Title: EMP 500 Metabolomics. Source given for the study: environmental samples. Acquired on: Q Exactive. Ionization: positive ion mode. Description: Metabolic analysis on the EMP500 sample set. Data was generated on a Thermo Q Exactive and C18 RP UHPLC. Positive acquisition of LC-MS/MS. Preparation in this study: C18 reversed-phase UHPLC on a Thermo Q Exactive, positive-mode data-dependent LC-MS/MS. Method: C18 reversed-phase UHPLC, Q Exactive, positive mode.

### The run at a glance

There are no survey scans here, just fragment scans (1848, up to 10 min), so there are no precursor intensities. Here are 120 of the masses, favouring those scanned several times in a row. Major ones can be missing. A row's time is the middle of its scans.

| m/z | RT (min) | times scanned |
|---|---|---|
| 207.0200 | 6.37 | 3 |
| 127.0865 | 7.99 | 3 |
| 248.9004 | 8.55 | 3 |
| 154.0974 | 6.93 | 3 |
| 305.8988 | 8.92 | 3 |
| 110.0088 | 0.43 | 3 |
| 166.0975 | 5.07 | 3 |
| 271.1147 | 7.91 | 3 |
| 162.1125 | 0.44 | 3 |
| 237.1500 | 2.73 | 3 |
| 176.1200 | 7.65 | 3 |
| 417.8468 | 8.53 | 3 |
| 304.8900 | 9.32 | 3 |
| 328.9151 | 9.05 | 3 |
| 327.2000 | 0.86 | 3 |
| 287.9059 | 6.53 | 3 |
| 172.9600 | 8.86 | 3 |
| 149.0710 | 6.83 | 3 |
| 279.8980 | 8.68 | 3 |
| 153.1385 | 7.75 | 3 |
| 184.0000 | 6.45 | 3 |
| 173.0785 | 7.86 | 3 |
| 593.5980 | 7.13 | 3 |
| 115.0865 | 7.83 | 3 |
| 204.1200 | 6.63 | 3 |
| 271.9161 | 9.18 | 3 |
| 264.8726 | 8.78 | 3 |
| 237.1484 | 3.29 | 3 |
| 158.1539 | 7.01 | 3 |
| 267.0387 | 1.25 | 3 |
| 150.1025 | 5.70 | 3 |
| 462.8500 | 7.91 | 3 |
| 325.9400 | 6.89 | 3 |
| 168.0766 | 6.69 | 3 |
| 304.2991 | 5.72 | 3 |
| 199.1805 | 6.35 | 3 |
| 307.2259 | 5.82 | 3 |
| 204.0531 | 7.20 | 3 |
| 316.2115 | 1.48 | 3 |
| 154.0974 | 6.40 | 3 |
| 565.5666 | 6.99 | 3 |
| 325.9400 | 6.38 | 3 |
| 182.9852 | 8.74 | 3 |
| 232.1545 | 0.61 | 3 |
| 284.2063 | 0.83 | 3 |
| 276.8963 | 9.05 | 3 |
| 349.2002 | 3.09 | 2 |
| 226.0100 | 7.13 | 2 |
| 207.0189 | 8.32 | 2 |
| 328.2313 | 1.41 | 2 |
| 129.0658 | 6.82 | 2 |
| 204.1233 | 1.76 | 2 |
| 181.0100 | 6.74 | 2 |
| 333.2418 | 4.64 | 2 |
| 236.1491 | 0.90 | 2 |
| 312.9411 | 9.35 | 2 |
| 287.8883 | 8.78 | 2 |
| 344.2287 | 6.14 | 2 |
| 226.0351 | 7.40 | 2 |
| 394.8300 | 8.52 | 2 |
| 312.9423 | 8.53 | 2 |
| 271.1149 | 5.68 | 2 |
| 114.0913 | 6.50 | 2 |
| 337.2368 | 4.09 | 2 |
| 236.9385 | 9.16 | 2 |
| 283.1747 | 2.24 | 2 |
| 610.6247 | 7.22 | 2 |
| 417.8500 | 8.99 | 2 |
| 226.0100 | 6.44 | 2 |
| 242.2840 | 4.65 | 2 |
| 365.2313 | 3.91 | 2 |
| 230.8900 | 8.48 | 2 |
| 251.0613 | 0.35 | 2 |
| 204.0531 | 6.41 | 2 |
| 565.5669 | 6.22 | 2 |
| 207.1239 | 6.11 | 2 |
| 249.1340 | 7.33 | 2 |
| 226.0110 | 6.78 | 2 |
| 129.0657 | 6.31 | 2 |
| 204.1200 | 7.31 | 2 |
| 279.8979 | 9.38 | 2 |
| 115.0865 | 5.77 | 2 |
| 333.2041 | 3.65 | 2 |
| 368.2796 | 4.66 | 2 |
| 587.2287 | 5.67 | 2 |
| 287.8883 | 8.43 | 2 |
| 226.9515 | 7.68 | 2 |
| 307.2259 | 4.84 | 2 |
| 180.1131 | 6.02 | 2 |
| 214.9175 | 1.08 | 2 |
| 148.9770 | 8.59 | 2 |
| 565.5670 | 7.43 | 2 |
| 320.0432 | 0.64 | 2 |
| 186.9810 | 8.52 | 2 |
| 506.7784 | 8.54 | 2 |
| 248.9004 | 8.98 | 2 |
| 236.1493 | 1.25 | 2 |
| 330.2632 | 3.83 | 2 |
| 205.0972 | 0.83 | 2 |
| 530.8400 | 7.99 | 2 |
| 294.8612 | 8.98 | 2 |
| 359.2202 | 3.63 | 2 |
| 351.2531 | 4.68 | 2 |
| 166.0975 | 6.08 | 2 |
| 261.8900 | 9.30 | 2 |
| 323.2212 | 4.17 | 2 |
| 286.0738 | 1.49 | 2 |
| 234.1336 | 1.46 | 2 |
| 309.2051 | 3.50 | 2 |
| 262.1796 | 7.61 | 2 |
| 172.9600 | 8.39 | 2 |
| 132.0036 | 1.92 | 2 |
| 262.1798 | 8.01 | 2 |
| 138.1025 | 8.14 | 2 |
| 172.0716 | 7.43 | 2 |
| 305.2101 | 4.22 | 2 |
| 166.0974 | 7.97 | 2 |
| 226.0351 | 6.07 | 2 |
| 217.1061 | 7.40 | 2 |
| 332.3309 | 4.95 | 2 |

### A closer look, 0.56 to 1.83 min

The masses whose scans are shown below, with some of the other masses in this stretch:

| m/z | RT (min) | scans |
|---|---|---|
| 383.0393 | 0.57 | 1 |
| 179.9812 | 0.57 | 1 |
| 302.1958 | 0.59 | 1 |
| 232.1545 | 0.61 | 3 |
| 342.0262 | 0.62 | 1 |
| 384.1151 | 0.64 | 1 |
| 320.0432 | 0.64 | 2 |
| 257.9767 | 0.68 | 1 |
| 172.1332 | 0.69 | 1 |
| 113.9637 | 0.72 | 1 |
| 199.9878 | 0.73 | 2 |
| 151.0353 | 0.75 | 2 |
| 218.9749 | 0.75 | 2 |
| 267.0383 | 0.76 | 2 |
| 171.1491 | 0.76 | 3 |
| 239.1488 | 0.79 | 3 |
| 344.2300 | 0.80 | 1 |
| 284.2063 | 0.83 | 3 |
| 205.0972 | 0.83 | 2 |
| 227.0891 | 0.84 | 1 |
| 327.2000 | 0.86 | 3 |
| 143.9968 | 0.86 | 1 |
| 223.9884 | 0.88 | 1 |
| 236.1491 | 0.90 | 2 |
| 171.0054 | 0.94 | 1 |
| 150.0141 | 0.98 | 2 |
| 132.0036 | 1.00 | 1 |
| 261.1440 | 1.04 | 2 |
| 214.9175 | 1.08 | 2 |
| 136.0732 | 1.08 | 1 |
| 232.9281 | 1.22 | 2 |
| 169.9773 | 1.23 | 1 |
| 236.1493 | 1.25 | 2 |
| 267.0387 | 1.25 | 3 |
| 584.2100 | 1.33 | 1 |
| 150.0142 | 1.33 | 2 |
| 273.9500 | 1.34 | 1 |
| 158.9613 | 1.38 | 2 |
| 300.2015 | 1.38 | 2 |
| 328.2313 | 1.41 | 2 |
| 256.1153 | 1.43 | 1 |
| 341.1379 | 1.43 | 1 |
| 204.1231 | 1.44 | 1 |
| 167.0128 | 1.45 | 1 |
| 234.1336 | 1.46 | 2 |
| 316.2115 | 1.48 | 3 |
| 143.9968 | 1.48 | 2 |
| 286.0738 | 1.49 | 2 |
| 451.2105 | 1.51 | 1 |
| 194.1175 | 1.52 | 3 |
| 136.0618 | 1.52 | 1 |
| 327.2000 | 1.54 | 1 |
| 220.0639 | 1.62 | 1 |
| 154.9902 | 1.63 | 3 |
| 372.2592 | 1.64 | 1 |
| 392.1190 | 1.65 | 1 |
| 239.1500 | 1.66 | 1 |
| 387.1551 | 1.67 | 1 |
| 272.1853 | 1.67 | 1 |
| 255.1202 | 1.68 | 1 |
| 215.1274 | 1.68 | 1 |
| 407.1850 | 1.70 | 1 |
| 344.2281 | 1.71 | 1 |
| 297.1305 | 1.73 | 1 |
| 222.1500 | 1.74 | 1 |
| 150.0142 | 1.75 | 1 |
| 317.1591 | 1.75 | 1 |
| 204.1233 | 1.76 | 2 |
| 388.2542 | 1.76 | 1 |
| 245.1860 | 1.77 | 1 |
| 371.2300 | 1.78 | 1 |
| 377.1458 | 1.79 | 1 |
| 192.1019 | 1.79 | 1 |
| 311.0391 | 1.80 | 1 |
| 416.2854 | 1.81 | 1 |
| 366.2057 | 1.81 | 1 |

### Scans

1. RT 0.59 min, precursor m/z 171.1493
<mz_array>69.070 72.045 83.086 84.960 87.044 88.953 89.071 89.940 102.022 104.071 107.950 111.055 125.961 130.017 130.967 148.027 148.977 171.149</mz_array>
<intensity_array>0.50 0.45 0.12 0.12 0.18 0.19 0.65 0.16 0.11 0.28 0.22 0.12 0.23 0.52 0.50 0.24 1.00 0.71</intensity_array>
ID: Best ion formula, uncertain: C9H19N2O+. Some main peaks are unassigned, so the spectrum may be mixed.

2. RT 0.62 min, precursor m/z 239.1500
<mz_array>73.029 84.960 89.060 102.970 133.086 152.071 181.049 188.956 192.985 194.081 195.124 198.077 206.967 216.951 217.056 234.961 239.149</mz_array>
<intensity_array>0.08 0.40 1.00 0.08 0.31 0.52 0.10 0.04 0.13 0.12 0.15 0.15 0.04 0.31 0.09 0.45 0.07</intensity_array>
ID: The ion is C10H23O6+. Possibly formed in the source. Some main peaks are unassigned, so the spectrum may be mixed.

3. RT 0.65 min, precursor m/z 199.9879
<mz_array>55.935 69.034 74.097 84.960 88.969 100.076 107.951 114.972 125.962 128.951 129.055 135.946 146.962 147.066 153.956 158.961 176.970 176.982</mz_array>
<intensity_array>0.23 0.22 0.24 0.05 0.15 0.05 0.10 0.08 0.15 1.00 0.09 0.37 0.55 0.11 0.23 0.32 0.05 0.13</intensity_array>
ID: Likely inorganic or metal-containing ion. Estimated probability 0.80.

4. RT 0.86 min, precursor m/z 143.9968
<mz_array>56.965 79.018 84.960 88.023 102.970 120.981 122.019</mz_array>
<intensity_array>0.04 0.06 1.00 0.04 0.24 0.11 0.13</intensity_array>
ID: Likely inorganic or metal-containing ion. Estimated probability 0.80.

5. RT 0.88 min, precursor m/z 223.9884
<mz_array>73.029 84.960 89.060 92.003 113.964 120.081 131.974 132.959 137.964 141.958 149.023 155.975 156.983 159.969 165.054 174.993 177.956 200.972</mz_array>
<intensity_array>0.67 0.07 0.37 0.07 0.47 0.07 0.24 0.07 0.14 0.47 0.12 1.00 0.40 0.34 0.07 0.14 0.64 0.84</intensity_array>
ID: Likely inorganic or metal-containing ion. Estimated probability 0.80.

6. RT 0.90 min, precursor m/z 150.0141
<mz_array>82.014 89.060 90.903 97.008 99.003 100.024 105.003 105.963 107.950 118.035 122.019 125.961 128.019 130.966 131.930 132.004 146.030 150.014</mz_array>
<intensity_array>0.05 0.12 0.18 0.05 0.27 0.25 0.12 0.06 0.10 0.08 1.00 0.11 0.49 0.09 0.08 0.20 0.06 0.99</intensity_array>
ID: Likely inorganic or metal-containing ion. A better scan would help confirm this. Estimated probability 0.78.

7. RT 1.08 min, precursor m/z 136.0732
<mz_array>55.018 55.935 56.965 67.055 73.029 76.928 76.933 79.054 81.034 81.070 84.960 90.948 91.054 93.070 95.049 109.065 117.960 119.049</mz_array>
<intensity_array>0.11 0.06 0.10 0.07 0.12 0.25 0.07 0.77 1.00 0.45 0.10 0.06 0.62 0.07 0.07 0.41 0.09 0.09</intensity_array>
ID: The ion is C6H11NNaO+. This ion alone may not settle the call. Estimated probability 0.98.
Fragment ions: 95.049 C6H7O+ | 81.070 C6H9+ (loss of H2NNaO) | 81.034 C5H5O+ | 79.054 C6H7+ | 67.055 C5H7+ (loss of CH4NNaO) | 55.018 C3H3O+ (loss of C3H8NNa)

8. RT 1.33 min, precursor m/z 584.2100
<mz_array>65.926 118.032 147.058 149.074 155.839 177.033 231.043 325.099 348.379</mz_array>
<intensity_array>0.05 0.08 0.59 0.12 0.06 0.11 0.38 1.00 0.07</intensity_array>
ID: Likely formula C21H37N5O10S2 ([M+H]+, ion C21H38N5O10S2+). Estimated probability 0.90. Likely class: Carboxylic acids and derivatives.
Ranked candidates for C21H37N5O10S2 [M+H]+: CC(C)(CO)C(O)C(=O)NCCC(=O)NCCSSCC(NC(=O)CCC(N)C(=O)O)C(=O)NCC(=O)O (in silico): 20% | something else: 80%
Fragment ions: 149.074 C5H13N2OS+ | 147.058 C5H11N2OS+ | 118.032 C4H8NOS+

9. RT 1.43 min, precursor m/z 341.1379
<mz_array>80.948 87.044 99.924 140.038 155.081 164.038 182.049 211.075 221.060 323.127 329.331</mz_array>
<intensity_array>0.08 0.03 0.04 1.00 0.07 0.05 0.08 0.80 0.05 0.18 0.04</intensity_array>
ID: Mass differences fit H2O to 323.127. Tentative formulas, best first: C12H25N2O7S+ 0.48.

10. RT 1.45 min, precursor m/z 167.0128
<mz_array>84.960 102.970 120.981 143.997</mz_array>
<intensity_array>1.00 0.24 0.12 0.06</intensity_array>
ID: Likely inorganic or metal-containing ion. Estimated probability 0.80.

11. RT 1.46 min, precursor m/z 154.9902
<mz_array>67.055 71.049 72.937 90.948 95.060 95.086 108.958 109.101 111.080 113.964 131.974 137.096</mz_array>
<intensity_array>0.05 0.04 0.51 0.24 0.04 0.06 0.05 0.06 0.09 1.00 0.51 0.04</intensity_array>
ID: Likely inorganic or metal-containing ion. Estimated probability 0.80.

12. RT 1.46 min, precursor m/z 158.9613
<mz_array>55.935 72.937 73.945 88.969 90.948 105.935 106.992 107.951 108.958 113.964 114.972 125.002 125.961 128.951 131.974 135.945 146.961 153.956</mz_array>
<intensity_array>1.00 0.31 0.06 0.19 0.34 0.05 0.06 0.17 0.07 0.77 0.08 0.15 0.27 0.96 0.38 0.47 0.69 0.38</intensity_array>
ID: Likely salt cluster ion. Estimated probability 0.80.

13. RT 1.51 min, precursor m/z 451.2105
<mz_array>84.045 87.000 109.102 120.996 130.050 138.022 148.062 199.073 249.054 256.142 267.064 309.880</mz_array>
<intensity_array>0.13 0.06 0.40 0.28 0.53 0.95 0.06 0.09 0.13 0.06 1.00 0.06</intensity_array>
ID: Fragments with one fitting formula: 130.050 C5H8NO3+, 109.102 C8H13+, 84.045 C4H6NO+. Tentative formulas, best first: C19H35N2O8S+ 0.19.

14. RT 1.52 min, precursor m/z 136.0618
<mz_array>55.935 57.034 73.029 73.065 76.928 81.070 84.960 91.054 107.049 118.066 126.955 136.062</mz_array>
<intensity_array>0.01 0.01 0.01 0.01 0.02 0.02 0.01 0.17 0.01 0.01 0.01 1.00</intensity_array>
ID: Best ion formula, uncertain: C5H6N5+.

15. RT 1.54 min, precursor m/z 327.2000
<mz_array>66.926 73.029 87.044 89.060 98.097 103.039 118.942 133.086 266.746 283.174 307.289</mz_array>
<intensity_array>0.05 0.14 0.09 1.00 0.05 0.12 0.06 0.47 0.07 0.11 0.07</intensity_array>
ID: [M+H]+ of C14H30O8, probably heptaethylene glycol, OCCOCCOCCOCCOCCOCCOCCO. Estimated probability 0.72. Likely class: Organooxygen compounds.
Ranked candidates for C14H30O8 [M+H]+: heptaethylene glycol, OCCOCCOCCOCCOCCOCCOCCO: 72% | something else: 28%
Fragment ions: 283.174 C12H27O7+ (loss of C2H4O) | 133.086 C6H13O3+ | 103.039 C4H7O3+ | 89.060 C4H9O2+ | 87.044 C4H7O2+ | 73.029 C3H5O2+

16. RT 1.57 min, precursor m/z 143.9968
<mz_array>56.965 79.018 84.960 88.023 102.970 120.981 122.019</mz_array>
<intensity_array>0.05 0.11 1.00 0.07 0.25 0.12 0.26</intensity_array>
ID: Likely inorganic or metal-containing ion. Estimated probability 0.80.

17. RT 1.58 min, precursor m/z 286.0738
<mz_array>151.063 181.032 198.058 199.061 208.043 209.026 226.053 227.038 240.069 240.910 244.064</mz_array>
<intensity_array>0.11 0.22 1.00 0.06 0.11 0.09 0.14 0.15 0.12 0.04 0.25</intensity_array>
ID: Likely formula C12H15NO5S ([M+H]+, ion C12H16NO5S+). Estimated probability 1.00. Likely class: Carboxylic acids and derivatives.
Fragment ions: 244.064 C10H14NO4S+ (loss of C2H2O) | 240.069 C11H14NO3S+ (loss of CH2O2) | 227.038 C10H11O4S+ (loss of C2H5NO) | 226.053 C10H12NO3S+ (loss of C2H4O2) | 209.026 C10H9O3S+ (loss of C2H7NO2) | 208.043 C10H10NO2S+ (loss of C2H6O3) | 198.058 C9H12NO2S+ (loss of C3H4O3) | 181.032 C9H9O2S+ | 151.063 C8H9NO2+•

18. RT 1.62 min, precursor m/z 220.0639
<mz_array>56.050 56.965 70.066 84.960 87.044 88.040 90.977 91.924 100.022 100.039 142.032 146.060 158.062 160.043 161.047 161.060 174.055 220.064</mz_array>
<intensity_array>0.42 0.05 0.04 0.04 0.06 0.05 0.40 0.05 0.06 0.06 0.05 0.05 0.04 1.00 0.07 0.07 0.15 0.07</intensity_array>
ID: Best ion formula, uncertain: C8H14NO4S+. This spectrum alone may not be enough to confirm it. Estimated probability 0.73.
Ranked candidates for C8H13NO4S [M+H]+: COC(=O)C(C)N1CSCC1C(=O)O (in silico): 10% | something else: 90%
Fragment ions: 220.064 C8H14NO4S+ (precursor) | 160.043 C6H10NO2S+ (loss of C2H4O2) | 142.032 C6H8NOS+ (loss of C2H6O3) | 100.039 C4H6NO2+ | 100.022 C4H6NS+ | 88.040 C3H6NO2+ | 87.044 C4H7O2+ | 70.066 C4H8N+ | 56.050 C3H6N+

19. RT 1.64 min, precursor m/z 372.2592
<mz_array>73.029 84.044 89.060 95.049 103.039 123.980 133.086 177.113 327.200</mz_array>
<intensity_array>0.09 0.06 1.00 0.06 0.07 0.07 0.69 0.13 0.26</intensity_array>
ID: Likely formula C16H34O8 ([M+NH4]+, ion C16H38NO8+). Estimated probability 0.85. Likely class: Organooxygen compounds.
Fragment ions: 327.200 C14H31O8+ (loss of C2H7N) | 177.113 C8H17O4+ | 133.086 C6H13O3+ | 103.039 C4H7O3+ | 95.049 C6H7O+ | 89.060 C4H9O2+ | 73.029 C3H5O2+

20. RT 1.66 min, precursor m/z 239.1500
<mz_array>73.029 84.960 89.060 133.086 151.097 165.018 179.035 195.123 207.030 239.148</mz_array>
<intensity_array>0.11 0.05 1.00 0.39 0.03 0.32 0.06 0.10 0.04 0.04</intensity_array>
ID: [M+H]+ of C10H22O6, probably pentaethylene glycol, OCCOCCOCCOCCOCCO. Estimated probability 0.85. Likely class: Organooxygen compounds.
Ranked candidates for C10H22O6 [M+H]+: pentaethylene glycol, OCCOCCOCCOCCOCCO: 85% | something else: 15%
Fragment ions: 239.148 C10H23O6+ (precursor) | 195.123 C8H19O5+ (loss of C2H4O) | 133.086 C6H13O3+ | 89.060 C4H9O2+ | 73.029 C3H5O2+

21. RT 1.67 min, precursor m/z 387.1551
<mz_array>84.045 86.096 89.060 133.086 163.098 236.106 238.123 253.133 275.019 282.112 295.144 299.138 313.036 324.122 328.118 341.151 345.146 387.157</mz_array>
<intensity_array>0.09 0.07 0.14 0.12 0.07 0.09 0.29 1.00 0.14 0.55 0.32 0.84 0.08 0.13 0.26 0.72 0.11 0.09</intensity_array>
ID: Likely formula C20H22N2O6 ([M+H]+, ion C20H23N2O6+). Estimated probability 0.88. Likely class: Carboxylic acids and derivatives.
Fragment ions: 387.157 C20H23N2O6+ (precursor) | 345.146 C18H21N2O5+ (loss of C2H2O) | 341.151 C19H21N2O4+ (loss of CH2O2) | 328.118 C18H18NO5+ (loss of C2H5NO) | 324.122 C19H18NO4+ (loss of CH5NO2) | 299.138 C17H19N2O3+ (loss of C3H4O3) | 295.144 C18H19N2O2+ (loss of C2H4O4) | 282.112 C17H16NO3+ | 253.133 C16H17N2O+ | 238.123 C16H16NO+ | 236.106 C16H14NO+ | 133.086 C6H13O3+ | 89.060 C4H9O2+ | 86.096 C5H12N+ | 84.045 C4H6NO+

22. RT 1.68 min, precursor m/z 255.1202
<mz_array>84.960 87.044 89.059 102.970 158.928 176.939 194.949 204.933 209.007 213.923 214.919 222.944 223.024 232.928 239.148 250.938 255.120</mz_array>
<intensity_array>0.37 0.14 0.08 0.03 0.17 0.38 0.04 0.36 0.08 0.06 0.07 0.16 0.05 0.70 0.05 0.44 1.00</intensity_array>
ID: Likely inorganic or metal-containing ion. Estimated probability 0.80.

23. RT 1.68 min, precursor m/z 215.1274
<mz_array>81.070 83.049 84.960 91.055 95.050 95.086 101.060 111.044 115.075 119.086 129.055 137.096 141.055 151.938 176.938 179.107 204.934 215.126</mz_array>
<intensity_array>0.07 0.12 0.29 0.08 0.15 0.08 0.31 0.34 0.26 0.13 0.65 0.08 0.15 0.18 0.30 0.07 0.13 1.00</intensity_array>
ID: Mass differences fit 2 H2O to 179.107. Fragments with one fitting formula: 95.086 C7H11+, 95.050 C6H7O+, 81.070 C6H9+. Tentative formulas, best first: C11H19O4+ 0.28.

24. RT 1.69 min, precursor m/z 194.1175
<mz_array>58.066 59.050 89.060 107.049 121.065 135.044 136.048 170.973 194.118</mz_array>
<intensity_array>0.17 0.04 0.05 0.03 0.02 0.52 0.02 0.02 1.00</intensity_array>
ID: Likely formula C11H16NO2 ([M]+, ion C11H16NO2+). Estimated probability 0.86.
Ranked candidates for C11H16NO2 [M]+: (4-carboxyphenyl)methyl-trimethylazanium, C[N+](C)(C)Cc1ccc(C(=O)O)cc1: 57% | (3-carboxyphenyl)methyl-trimethylazanium, C[N+](C)(C)Cc1cccc(C(=O)O)c1: 6% | something else: 37%
Fragment ions: 194.118 C11H16NO2+ (precursor) | 135.044 C8H7O2+ (loss of C3H9N) | 107.049 C7H7O+ (loss of C4H9NO) | 59.050 C3H7O+ | 58.066 C3H8N+

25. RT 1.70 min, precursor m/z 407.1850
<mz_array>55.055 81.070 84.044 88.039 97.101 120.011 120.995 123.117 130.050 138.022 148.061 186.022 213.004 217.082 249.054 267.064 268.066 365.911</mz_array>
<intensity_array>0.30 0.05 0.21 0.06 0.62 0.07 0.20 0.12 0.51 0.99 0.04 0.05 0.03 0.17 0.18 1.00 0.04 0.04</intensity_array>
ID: Fragments with one fitting formula: 130.050 C5H8NO3+, 123.117 C9H15+, 97.101 C7H13+, 88.039 C3H6NO2+, 84.044 C4H6NO+, 81.070 C6H9+, 55.055 C4H7+. Often a marker: 84.044 (glutamate or glutamine fragment); isomers are possible. Tentative formulas, best first: C17H31N2O7S+ 0.15.

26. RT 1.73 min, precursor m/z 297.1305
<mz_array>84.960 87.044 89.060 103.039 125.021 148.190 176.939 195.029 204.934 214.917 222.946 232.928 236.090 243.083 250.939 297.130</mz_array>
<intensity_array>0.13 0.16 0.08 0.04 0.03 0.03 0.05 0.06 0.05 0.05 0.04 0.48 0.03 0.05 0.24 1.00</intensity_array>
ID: Likely inorganic or metal-containing ion. A better scan would help confirm this. Estimated probability 0.78.

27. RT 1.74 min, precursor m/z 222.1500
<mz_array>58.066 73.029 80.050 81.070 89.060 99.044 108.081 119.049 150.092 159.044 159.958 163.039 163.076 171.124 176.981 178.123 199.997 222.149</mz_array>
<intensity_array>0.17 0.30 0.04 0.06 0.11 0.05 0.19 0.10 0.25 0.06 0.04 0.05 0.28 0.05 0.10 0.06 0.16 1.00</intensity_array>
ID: Best ion formula, uncertain: C13H20NO2+. Estimated probability 0.59.
Fragment ions: 222.149 C13H20NO2+ (precursor) | 178.123 C11H16NO+ (loss of C2H4O) | 163.076 C10H11O2+ (loss of C3H9N) | 150.092 C9H12NO+ (loss of C4H8O) | 119.049 C8H7O+ | 108.081 C7H10N+ | 99.044 C5H7O2+ | 81.070 C6H9+ | 80.050 C5H6N+ | 73.029 C3H5O2+ | 58.066 C3H8N+

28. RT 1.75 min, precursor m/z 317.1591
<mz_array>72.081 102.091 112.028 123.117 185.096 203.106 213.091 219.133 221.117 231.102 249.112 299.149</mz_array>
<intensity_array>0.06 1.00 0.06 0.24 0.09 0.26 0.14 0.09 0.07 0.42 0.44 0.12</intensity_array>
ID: Best ion formula, uncertain: C15H25O7+. Estimated probability 0.58.
Fragment ions: 299.149 C15H23O6+ (loss of H2O) | 249.112 C14H17O4+ | 231.102 C14H15O3+ | 221.117 C13H17O3+ | 213.091 C14H13O2+ | 203.106 C13H15O2+ | 185.096 C13H13O+ | 123.117 C9H15+

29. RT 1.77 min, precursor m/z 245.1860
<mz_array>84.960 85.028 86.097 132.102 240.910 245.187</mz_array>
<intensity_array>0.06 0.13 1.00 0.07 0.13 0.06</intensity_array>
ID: [M+H]+ of C12H24N2O3; a weak lead is H-Leu-Ile-OH, CCC(C)C(NC(=O)C(N)CC(C)C)C(=O)O or something close to it. Estimated probability 0.54. Likely class: Carboxylic acids and derivatives. A better scan would help confirm this.
Fragment ions: 245.187 C12H25N2O3+ (precursor) | 132.102 C6H14NO2+ | 86.097 C5H12N+ | 85.028 C4H5O2+

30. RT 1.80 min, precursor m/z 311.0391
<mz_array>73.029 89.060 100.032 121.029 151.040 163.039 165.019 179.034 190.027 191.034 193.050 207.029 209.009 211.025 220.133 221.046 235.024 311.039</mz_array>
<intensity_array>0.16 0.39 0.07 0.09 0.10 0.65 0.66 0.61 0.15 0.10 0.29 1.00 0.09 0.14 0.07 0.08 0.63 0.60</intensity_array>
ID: Best ion formula, uncertain: C13H11O9+. A better scan would help confirm this. Estimated probability 0.72.
Fragment ions: 311.039 C13H11O9+ (precursor) | 235.024 C11H7O6+ (loss of C2H4O3) | 211.025 C9H7O6+ | 209.009 C9H5O6+ | 207.029 C10H7O5+ | 193.050 C10H9O4+ | 191.034 C10H7O4+ | 190.027 C10H6O4+• | 179.034 C9H7O4+ | 165.019 C8H5O4+ | 163.039 C9H7O3+ | 151.040 C8H7O3+ | 121.029 C7H5O2+ | 73.029 C3H5O2+

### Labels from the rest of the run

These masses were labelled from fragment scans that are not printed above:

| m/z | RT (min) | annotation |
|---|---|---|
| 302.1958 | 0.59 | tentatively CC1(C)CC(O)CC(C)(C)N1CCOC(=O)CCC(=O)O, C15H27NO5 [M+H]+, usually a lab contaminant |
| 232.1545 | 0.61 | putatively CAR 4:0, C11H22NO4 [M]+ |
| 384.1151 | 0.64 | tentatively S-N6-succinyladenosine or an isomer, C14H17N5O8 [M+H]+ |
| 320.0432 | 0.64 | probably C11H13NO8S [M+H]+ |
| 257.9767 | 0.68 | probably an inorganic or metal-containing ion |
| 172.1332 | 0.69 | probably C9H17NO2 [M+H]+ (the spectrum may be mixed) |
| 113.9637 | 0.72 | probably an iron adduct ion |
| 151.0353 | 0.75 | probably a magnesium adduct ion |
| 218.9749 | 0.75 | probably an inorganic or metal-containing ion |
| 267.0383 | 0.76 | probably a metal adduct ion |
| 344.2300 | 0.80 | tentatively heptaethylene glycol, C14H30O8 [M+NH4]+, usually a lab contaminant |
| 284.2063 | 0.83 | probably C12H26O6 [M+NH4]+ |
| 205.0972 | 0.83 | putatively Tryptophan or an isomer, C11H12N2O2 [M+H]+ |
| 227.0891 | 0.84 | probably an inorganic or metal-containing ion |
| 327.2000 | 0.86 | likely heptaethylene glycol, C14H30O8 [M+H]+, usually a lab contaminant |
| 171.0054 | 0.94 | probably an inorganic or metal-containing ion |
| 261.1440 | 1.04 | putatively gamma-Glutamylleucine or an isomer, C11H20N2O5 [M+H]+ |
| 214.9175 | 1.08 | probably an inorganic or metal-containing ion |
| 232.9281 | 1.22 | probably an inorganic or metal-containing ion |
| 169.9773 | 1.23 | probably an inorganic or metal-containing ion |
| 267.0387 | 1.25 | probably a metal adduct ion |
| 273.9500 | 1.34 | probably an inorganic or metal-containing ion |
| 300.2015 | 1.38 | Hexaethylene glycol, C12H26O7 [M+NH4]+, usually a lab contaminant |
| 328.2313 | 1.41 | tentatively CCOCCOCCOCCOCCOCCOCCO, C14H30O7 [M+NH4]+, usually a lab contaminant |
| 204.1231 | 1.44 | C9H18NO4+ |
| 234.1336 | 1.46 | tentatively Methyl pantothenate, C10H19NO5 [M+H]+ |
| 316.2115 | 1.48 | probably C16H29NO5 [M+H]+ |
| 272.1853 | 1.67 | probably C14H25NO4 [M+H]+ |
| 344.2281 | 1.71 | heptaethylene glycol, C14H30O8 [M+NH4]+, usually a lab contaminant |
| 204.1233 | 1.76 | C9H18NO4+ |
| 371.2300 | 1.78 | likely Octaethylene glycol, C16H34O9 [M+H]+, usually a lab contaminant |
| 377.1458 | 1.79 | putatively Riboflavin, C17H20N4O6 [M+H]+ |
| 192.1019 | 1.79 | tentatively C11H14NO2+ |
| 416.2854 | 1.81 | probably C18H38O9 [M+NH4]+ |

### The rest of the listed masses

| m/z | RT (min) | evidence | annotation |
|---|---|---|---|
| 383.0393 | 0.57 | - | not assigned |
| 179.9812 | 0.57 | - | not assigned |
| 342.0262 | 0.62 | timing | probably [M+Na]+ of the molecule that gives 320.0432 (C11H13NO8S) |
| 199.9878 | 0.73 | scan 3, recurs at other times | probably an inorganic or metal-containing ion (perhaps background, or a peak's tail) |
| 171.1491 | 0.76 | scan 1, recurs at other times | tentatively C9H19N2O+ (the spectrum may be mixed) (perhaps background, or a peak's tail) |
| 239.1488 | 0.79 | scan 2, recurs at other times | probably C10H23O6+ (the spectrum may be mixed) (perhaps background, or a peak's tail) |
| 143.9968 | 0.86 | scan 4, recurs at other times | probably an inorganic or metal-containing ion (perhaps background, or a peak's tail) |
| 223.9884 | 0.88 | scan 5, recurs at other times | probably an inorganic or metal-containing ion (perhaps background, or a peak's tail) |
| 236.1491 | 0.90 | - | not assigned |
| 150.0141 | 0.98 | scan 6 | probably an inorganic or metal-containing ion |
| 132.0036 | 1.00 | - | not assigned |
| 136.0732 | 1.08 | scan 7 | probably C6H11NNaO+ |
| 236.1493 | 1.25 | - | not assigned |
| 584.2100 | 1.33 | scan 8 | probably C21H37N5O10S2 [M+H]+ |
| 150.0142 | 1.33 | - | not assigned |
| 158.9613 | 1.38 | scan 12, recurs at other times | probably a salt cluster ion (perhaps background, or a peak's tail) |
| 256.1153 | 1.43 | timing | probably [M+Na]+ of the molecule that gives 234.1336 (tentatively Methyl pantothenate) |
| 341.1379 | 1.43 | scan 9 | not assigned |
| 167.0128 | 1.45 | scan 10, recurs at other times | probably an inorganic or metal-containing ion (perhaps background, or a peak's tail) |
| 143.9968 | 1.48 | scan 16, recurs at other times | probably an inorganic or metal-containing ion (perhaps background, or a peak's tail) |
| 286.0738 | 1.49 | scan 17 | probably C12H15NO5S [M+H]+ |
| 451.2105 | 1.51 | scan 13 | not assigned |
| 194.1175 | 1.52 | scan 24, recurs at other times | probably C11H16NO2 [M]+ (perhaps background, or a peak's tail) |
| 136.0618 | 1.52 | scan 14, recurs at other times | tentatively C5H6N5+ (perhaps background, or a peak's tail) |
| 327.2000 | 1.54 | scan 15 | likely heptaethylene glycol, C14H30O8 [M+H]+, usually a lab contaminant |
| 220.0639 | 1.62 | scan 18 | tentatively C8H14NO4S+ |
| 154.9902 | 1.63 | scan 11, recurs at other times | probably an inorganic or metal-containing ion (perhaps background, or a peak's tail) |
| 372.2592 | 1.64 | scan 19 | probably C16H34O8 [M+NH4]+ |
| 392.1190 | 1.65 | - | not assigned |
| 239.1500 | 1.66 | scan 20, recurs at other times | likely pentaethylene glycol, C10H22O6 [M+H]+, usually a lab contaminant (perhaps background, or a peak's tail) |
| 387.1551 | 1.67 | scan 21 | probably C20H22N2O6 [M+H]+ |
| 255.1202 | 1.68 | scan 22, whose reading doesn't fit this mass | not assigned |
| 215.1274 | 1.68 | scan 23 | not assigned |
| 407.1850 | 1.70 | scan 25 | not assigned |
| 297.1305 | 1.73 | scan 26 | probably an inorganic or metal-containing ion |
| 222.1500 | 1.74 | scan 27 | tentatively C13H20NO2+ |
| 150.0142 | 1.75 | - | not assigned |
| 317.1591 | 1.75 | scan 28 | tentatively C15H25O7+ |
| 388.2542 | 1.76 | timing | probably [M+NH4]+ of the molecule that gives 371.2300 (likely Octaethylene glycol), usually a lab contaminant |
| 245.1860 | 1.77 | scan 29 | tentatively H-Leu-Ile-OH or an isomer, C12H24N2O3 [M+H]+ |
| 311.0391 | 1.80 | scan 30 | tentatively C13H11O9+ |
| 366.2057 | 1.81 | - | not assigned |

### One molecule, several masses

- At 0.64 min, 2 masses probably come from one molecule, C11H13NO8S: 320.0432 [M+H]+ and 342.0262 [M+Na]+.
- At 1.46 min, 2 masses probably come from one molecule, tentatively Methyl pantothenate (C10H19NO5): 234.1336 [M+H]+ and 256.1153 [M+Na]+.
- At 1.78 min, 2 masses probably come from one molecule, likely Octaethylene glycol (C16H34O9), usually a lab contaminant: 371.2300 [M+H]+ and 388.2542 [M+NH4]+.